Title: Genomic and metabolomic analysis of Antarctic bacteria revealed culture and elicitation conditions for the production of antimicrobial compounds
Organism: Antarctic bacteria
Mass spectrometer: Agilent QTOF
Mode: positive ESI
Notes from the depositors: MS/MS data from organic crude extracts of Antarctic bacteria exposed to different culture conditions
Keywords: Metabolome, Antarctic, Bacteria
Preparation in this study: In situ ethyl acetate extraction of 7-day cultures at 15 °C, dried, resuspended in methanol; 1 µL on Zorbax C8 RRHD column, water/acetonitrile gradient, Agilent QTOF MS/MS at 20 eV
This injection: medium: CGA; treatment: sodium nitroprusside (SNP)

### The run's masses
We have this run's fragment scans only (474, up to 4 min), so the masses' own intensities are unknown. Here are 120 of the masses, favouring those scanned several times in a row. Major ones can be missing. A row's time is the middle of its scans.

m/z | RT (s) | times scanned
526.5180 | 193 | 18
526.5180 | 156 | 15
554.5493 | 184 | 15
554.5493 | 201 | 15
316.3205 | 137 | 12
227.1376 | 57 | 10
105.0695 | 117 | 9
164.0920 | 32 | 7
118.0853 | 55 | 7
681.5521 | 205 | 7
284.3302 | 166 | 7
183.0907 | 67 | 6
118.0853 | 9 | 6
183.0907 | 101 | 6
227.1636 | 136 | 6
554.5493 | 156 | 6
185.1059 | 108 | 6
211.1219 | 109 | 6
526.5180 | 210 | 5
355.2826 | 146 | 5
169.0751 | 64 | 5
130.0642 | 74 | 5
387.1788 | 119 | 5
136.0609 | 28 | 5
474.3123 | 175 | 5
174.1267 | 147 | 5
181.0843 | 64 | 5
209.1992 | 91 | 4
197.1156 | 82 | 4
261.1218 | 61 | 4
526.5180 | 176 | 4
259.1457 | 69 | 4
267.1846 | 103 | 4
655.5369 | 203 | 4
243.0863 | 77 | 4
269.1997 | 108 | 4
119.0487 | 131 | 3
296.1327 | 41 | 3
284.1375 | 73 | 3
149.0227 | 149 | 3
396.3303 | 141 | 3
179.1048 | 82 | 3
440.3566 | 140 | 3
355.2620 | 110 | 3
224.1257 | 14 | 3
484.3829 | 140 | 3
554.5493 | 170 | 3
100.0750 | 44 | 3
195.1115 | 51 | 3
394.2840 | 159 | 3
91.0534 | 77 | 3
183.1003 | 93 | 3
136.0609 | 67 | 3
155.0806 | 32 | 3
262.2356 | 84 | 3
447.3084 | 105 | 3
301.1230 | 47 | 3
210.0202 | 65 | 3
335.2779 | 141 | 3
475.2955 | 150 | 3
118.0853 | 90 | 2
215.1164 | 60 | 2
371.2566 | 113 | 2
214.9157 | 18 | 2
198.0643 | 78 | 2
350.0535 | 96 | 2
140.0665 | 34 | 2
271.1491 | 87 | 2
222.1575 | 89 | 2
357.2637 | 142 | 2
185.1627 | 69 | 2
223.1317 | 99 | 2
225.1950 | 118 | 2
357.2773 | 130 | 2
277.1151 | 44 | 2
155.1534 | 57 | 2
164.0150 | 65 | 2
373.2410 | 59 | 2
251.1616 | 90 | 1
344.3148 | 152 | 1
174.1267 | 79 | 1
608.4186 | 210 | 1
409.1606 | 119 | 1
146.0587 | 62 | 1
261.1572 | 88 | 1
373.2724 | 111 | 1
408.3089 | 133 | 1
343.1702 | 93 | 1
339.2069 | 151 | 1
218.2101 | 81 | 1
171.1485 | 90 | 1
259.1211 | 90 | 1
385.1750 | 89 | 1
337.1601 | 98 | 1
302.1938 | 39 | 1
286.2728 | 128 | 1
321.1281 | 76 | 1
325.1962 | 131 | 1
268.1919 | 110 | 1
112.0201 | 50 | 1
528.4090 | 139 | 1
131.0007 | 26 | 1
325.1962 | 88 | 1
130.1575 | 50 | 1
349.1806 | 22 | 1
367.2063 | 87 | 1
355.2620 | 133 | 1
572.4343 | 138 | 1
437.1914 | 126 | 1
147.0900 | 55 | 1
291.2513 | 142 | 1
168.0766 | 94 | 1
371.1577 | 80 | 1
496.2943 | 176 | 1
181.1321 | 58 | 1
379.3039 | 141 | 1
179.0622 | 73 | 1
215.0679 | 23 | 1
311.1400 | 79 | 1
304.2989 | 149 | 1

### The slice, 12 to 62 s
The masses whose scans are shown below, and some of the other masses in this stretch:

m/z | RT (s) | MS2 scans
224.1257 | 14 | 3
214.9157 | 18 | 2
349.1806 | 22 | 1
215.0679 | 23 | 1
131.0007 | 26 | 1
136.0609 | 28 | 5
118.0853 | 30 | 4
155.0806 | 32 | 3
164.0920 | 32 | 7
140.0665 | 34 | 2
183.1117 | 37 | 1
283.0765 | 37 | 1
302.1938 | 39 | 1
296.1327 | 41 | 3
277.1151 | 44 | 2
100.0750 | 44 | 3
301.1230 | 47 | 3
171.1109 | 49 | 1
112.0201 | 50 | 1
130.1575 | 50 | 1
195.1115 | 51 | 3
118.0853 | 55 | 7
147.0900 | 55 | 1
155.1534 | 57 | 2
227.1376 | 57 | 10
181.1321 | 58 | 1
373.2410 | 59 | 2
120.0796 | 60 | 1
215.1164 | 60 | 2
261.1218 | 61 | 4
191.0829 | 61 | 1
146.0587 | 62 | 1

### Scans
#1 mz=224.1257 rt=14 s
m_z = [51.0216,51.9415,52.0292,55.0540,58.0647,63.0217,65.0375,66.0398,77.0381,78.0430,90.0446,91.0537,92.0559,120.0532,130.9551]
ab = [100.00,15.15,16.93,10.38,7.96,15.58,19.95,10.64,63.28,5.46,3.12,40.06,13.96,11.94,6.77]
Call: The ion is C12H18NO3+. A better scan would help confirm this.
Peaks: 91.0537 C7H7+; 77.0381 C6H5+; 65.0375 C5H5+; 63.0217 C5H3+; 58.0647 C3H8N+; 55.0540 C4H7+; 51.0216 C4H3+

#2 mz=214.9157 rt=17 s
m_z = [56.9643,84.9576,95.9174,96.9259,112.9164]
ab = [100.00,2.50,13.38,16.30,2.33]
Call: Reads as inorganic or metal-containing ion.

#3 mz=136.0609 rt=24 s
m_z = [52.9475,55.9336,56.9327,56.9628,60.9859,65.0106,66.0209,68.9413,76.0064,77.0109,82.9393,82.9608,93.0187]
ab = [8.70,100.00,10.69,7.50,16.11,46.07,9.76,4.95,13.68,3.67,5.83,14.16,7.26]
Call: Tentative composition C5H6N5+. Some main peaks are unassigned, so the spectrum may be mixed.

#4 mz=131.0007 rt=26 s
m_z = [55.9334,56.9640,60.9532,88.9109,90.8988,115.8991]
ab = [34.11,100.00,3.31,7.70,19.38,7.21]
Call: Reads as inorganic or metal-containing ion.

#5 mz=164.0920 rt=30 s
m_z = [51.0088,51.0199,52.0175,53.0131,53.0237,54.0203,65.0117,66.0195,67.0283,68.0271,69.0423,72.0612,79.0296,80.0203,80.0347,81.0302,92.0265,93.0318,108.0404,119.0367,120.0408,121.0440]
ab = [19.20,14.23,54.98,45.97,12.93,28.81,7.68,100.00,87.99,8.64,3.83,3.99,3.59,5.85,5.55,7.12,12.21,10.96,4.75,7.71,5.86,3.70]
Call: Likely 6-dimethylaminopurine, CN(C)c1ncnc2nc[nH]c12 (C7H9N5, [M+H]+).
Peaks: 67.0283 C3H3N2+ (C4H7N3 lost); 65.0117 C3HN2+ (C4H9N3 lost); 53.0131 C2HN2+; 52.0175 C3H2N+
Structure candidates for C7H9N5 [M+H]+, most likely first: 6-dimethylaminopurine, CN(C)c1ncnc2nc[nH]c12 (85%); something else (15%)

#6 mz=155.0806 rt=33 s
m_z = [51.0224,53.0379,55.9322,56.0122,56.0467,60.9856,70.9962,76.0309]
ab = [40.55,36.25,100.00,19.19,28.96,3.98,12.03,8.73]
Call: Tentative composition C7H11N2O2+. Some main peaks are unassigned, so the spectrum may be mixed.

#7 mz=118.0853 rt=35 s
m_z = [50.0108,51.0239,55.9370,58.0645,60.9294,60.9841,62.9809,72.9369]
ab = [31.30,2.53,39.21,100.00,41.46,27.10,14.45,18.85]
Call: Tentative composition C5H12NO2+. Some main peaks are unassigned, so the spectrum may be mixed.

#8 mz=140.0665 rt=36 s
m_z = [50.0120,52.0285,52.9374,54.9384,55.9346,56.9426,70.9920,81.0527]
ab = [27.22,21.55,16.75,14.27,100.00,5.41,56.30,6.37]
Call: Tentative composition C5H11NNaO2+. Another ion of the same compound would help confirm this. Some main peaks are unassigned, so the spectrum may be mixed.

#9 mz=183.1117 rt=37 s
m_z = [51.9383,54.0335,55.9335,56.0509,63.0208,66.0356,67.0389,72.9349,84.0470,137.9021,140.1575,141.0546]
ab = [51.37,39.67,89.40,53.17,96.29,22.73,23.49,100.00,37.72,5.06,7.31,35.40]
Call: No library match. No formula scored well. Small ions: 56.0509 C3H6N+, 54.0335 C3H4N+.

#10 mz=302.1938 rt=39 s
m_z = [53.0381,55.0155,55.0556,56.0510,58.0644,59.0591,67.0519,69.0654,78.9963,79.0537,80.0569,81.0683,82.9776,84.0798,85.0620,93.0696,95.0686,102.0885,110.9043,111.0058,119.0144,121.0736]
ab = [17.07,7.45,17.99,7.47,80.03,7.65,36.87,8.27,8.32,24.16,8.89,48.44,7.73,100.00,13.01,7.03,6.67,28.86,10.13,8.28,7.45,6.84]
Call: Likely formula C15H27NO5 ([M+H]+, ion C15H28NO5+).
Peaks: 111.0058 C5H3O3+; 93.0696 C7H9+; 84.0798 C5H10N+; 81.0683 C6H9+; 79.0537 C6H7+; 58.0644 C3H8N+; 55.0556 C4H7+; 53.0381 C4H5+
Structure candidates for C15H27NO5 [M+H]+, most likely first: CC1(C)CC(OC(=O)CCC(=O)O)CC(C)(C)N1CCO (11%); CC1(C)CC(O)CC(C)(C)N1CCOC(=O)CCC(=O)O (4%); something else (85%)

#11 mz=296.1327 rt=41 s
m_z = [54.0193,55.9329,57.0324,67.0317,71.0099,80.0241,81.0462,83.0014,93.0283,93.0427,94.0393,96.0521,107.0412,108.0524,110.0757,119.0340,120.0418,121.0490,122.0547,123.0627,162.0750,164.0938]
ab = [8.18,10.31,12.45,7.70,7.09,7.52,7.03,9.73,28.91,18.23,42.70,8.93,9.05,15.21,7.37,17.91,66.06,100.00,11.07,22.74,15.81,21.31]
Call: Likely N6,N6-Dimethyladenosine, CN(C)c1ncnc2c1ncn2C1OC(CO)C(O)C1O (C12H17N5O4, [M+H]+).
Peaks: 162.0750 C6H12NO4+; 94.0393 C4H4N3+; 80.0241 C3H2N3+; 57.0324 C3H5O+
Structure candidates for C12H17N5O4 [M+H]+, most likely first: N6,N6-Dimethyladenosine, CN(C)c1ncnc2c1ncn2C1OC(CO)C(O)C1O (72%); something else (28%)

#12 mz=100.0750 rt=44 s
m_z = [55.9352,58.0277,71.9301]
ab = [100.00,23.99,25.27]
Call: Tentative composition C5H10NO+. Some main peaks are unassigned, so the spectrum may be mixed.

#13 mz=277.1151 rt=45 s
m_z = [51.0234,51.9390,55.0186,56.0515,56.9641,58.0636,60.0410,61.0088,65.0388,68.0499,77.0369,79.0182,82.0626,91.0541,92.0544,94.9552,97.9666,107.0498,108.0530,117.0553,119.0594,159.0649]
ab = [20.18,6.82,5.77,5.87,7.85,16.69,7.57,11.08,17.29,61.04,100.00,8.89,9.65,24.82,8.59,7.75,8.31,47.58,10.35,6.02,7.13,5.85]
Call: Tentatively cyclo(3-Hydroxy-Pro-Tyr), O=C1NC(Cc2ccc(O)cc2)C(=O)N2CC(O)CC12 or a related isomer (C14H16N2O4, [M+H]+). Class: Carboxylic acids and derivatives.
Peaks: 159.0649 C7H11O4+; 119.0594 C7H7N2+; 117.0553 C5H9O3+; 107.0498 C7H7O+; 91.0541 C7H7+; 79.0182 C5H3O+; 77.0369 C6H5+; 68.0499 C4H6N+; 65.0388 C5H5+; 58.0636 C3H8N+; 55.0186 C3H3O+; 51.0234 C4H3+

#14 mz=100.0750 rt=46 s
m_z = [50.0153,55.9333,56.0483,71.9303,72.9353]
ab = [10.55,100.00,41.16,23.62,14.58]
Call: Likely formula C5H9NO ([M+H]+, ion C5H10NO+). Some main peaks are unassigned, so the spectrum may be mixed.

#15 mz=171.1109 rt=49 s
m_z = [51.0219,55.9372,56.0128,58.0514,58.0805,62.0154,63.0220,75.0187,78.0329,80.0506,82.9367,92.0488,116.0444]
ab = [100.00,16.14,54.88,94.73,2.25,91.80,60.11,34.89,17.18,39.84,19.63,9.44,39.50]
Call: Tentative composition C8H15N2O2+. A better scan would help confirm this.
Peaks: 92.0488 C6H6N+; 80.0506 C5H6N+ (C3H9NO2 lost); 78.0329 C5H4N+; 63.0220 C5H3+; 56.0128 C2H2NO+; 51.0219 C4H3+

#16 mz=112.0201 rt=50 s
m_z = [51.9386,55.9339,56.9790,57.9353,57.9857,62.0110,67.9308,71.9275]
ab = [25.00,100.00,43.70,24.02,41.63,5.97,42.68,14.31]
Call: Reads as inorganic or metal-containing ion.

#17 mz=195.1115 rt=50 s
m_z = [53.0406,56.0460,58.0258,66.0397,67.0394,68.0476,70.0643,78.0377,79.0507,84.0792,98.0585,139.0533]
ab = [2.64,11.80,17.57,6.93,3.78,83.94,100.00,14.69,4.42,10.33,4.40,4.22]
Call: The ion is C10H15N2O2+. A better scan would help confirm this. Some main peaks are unassigned, so the spectrum may be mixed.

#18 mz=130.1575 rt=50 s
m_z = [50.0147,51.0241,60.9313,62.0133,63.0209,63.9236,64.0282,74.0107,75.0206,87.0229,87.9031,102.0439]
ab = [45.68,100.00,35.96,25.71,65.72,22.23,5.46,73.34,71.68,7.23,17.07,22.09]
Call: The ion is C8H20N+. A better scan would help confirm this. Some main peaks are unassigned, so the spectrum may be mixed.

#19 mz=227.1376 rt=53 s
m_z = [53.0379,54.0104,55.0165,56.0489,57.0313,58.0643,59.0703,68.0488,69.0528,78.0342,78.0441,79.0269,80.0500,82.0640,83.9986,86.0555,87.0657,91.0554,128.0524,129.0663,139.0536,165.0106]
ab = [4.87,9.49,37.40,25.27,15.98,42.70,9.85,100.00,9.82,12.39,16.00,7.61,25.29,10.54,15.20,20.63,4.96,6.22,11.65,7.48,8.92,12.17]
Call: Likely formula C11H18N2O3 ([M+H]+, ion C11H19N2O3+). Class: Carboxylic acids and derivatives.
Peaks: 129.0663 C5H9N2O2+ (C6H10O lost); 91.0554 C7H7+; 82.0640 C5H8N+; 80.0500 C5H6N+; 78.0342 C5H4N+; 68.0488 C4H6N+; 58.0643 C3H8N+; 56.0489 C3H6N+; 55.0165 C3H3O+; 53.0379 C4H5+

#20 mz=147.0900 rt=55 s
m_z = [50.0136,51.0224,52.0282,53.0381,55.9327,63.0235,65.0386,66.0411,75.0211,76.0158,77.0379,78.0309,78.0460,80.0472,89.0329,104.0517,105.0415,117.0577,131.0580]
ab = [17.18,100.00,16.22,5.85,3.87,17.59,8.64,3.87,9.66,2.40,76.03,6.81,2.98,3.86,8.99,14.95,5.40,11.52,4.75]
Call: Tentatively Dimethylbenzimidazole, Cc1cc2nc[nH]c2cc1C (C9H10N2, [M+H]+).
Peaks: 77.0379 C6H5+ (C3H6N2 lost); 65.0386 C5H5+ (C4H6N2 lost); 63.0235 C5H3+ (C4H8N2 lost); 53.0381 C4H5+ (C5H6N2 lost); 51.0224 C4H3+ (C5H8N2 lost)
Structure candidates for C9H10N2 [M+H]+, most likely first: Dimethylbenzimidazole, Cc1cc2nc[nH]c2cc1C (52%); 1,3-Dimethylpyrrolo[1,2-a]pyrazine, Cc1cn2cccc2c(C)n1 (6%); 3,4-Dimethylpyrrolo[1,2-a]pyrazine, Cc1ncc2cccn2c1C (5%); something else (37%)

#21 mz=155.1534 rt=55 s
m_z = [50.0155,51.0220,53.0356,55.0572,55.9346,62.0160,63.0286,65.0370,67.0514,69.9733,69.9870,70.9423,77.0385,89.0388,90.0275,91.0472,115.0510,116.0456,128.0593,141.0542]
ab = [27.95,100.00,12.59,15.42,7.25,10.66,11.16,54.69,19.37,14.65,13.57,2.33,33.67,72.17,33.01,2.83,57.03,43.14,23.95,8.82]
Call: The ion is C9H19N2+. A better scan would help confirm this. Some main peaks are unassigned, so the spectrum may be mixed.

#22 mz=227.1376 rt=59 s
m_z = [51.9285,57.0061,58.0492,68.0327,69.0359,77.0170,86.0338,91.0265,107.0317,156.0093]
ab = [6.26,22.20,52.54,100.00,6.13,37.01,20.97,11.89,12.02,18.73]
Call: Tentative composition C11H19N2O3+. A better scan would help confirm this. Some main peaks are unassigned, so the spectrum may be mixed.

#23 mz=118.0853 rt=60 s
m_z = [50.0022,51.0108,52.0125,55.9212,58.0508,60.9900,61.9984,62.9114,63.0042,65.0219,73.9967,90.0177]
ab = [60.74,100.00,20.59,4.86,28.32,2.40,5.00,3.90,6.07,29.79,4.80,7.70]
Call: Tentative composition C5H12NO2+.

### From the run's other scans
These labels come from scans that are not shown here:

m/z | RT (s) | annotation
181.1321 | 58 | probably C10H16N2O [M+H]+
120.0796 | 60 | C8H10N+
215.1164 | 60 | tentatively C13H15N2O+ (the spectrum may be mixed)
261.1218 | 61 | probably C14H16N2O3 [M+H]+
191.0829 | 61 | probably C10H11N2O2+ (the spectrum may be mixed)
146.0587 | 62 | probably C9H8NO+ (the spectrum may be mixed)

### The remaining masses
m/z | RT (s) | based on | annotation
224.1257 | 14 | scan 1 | probably C12H18NO3+
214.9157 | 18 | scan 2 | probably an inorganic or metal-containing ion
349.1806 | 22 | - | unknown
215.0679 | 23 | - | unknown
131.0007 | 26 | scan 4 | probably an inorganic or metal-containing ion
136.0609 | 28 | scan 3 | tentatively C5H6N5+ (the spectrum may be mixed)
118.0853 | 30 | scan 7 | tentatively C5H12NO2+ (the spectrum may be mixed)
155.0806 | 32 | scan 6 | tentatively C7H11N2O2+ (the spectrum may be mixed)
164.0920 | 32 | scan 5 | likely 6-dimethylaminopurine, C7H9N5 [M+H]+
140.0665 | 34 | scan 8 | tentatively C5H11NNaO2+ (the spectrum may be mixed)
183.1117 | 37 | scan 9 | unknown
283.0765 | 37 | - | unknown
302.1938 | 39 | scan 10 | probably C15H27NO5 [M+H]+
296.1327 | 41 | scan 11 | likely N6,N6-Dimethyladenosine, C12H17N5O4 [M+H]+
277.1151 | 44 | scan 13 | tentatively cyclo(3-Hydroxy-Pro-Tyr) or an isomer, C14H16N2O4 [M+H]+
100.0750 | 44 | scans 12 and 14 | probably C5H9NO [M+H]+ (the spectrum may be mixed)
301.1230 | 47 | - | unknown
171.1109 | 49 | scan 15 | tentatively C8H15N2O2+
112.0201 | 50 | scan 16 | probably an inorganic or metal-containing ion
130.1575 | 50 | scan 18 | probably C8H20N+ (the spectrum may be mixed)
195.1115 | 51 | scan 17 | probably C10H15N2O2+ (the spectrum may be mixed)
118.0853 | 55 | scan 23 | tentatively C5H12NO2+
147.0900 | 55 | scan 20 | tentatively Dimethylbenzimidazole, C9H10N2 [M+H]+
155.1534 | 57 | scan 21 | probably C9H19N2+ (the spectrum may be mixed)
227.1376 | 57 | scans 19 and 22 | probably C11H18N2O3 [M+H]+
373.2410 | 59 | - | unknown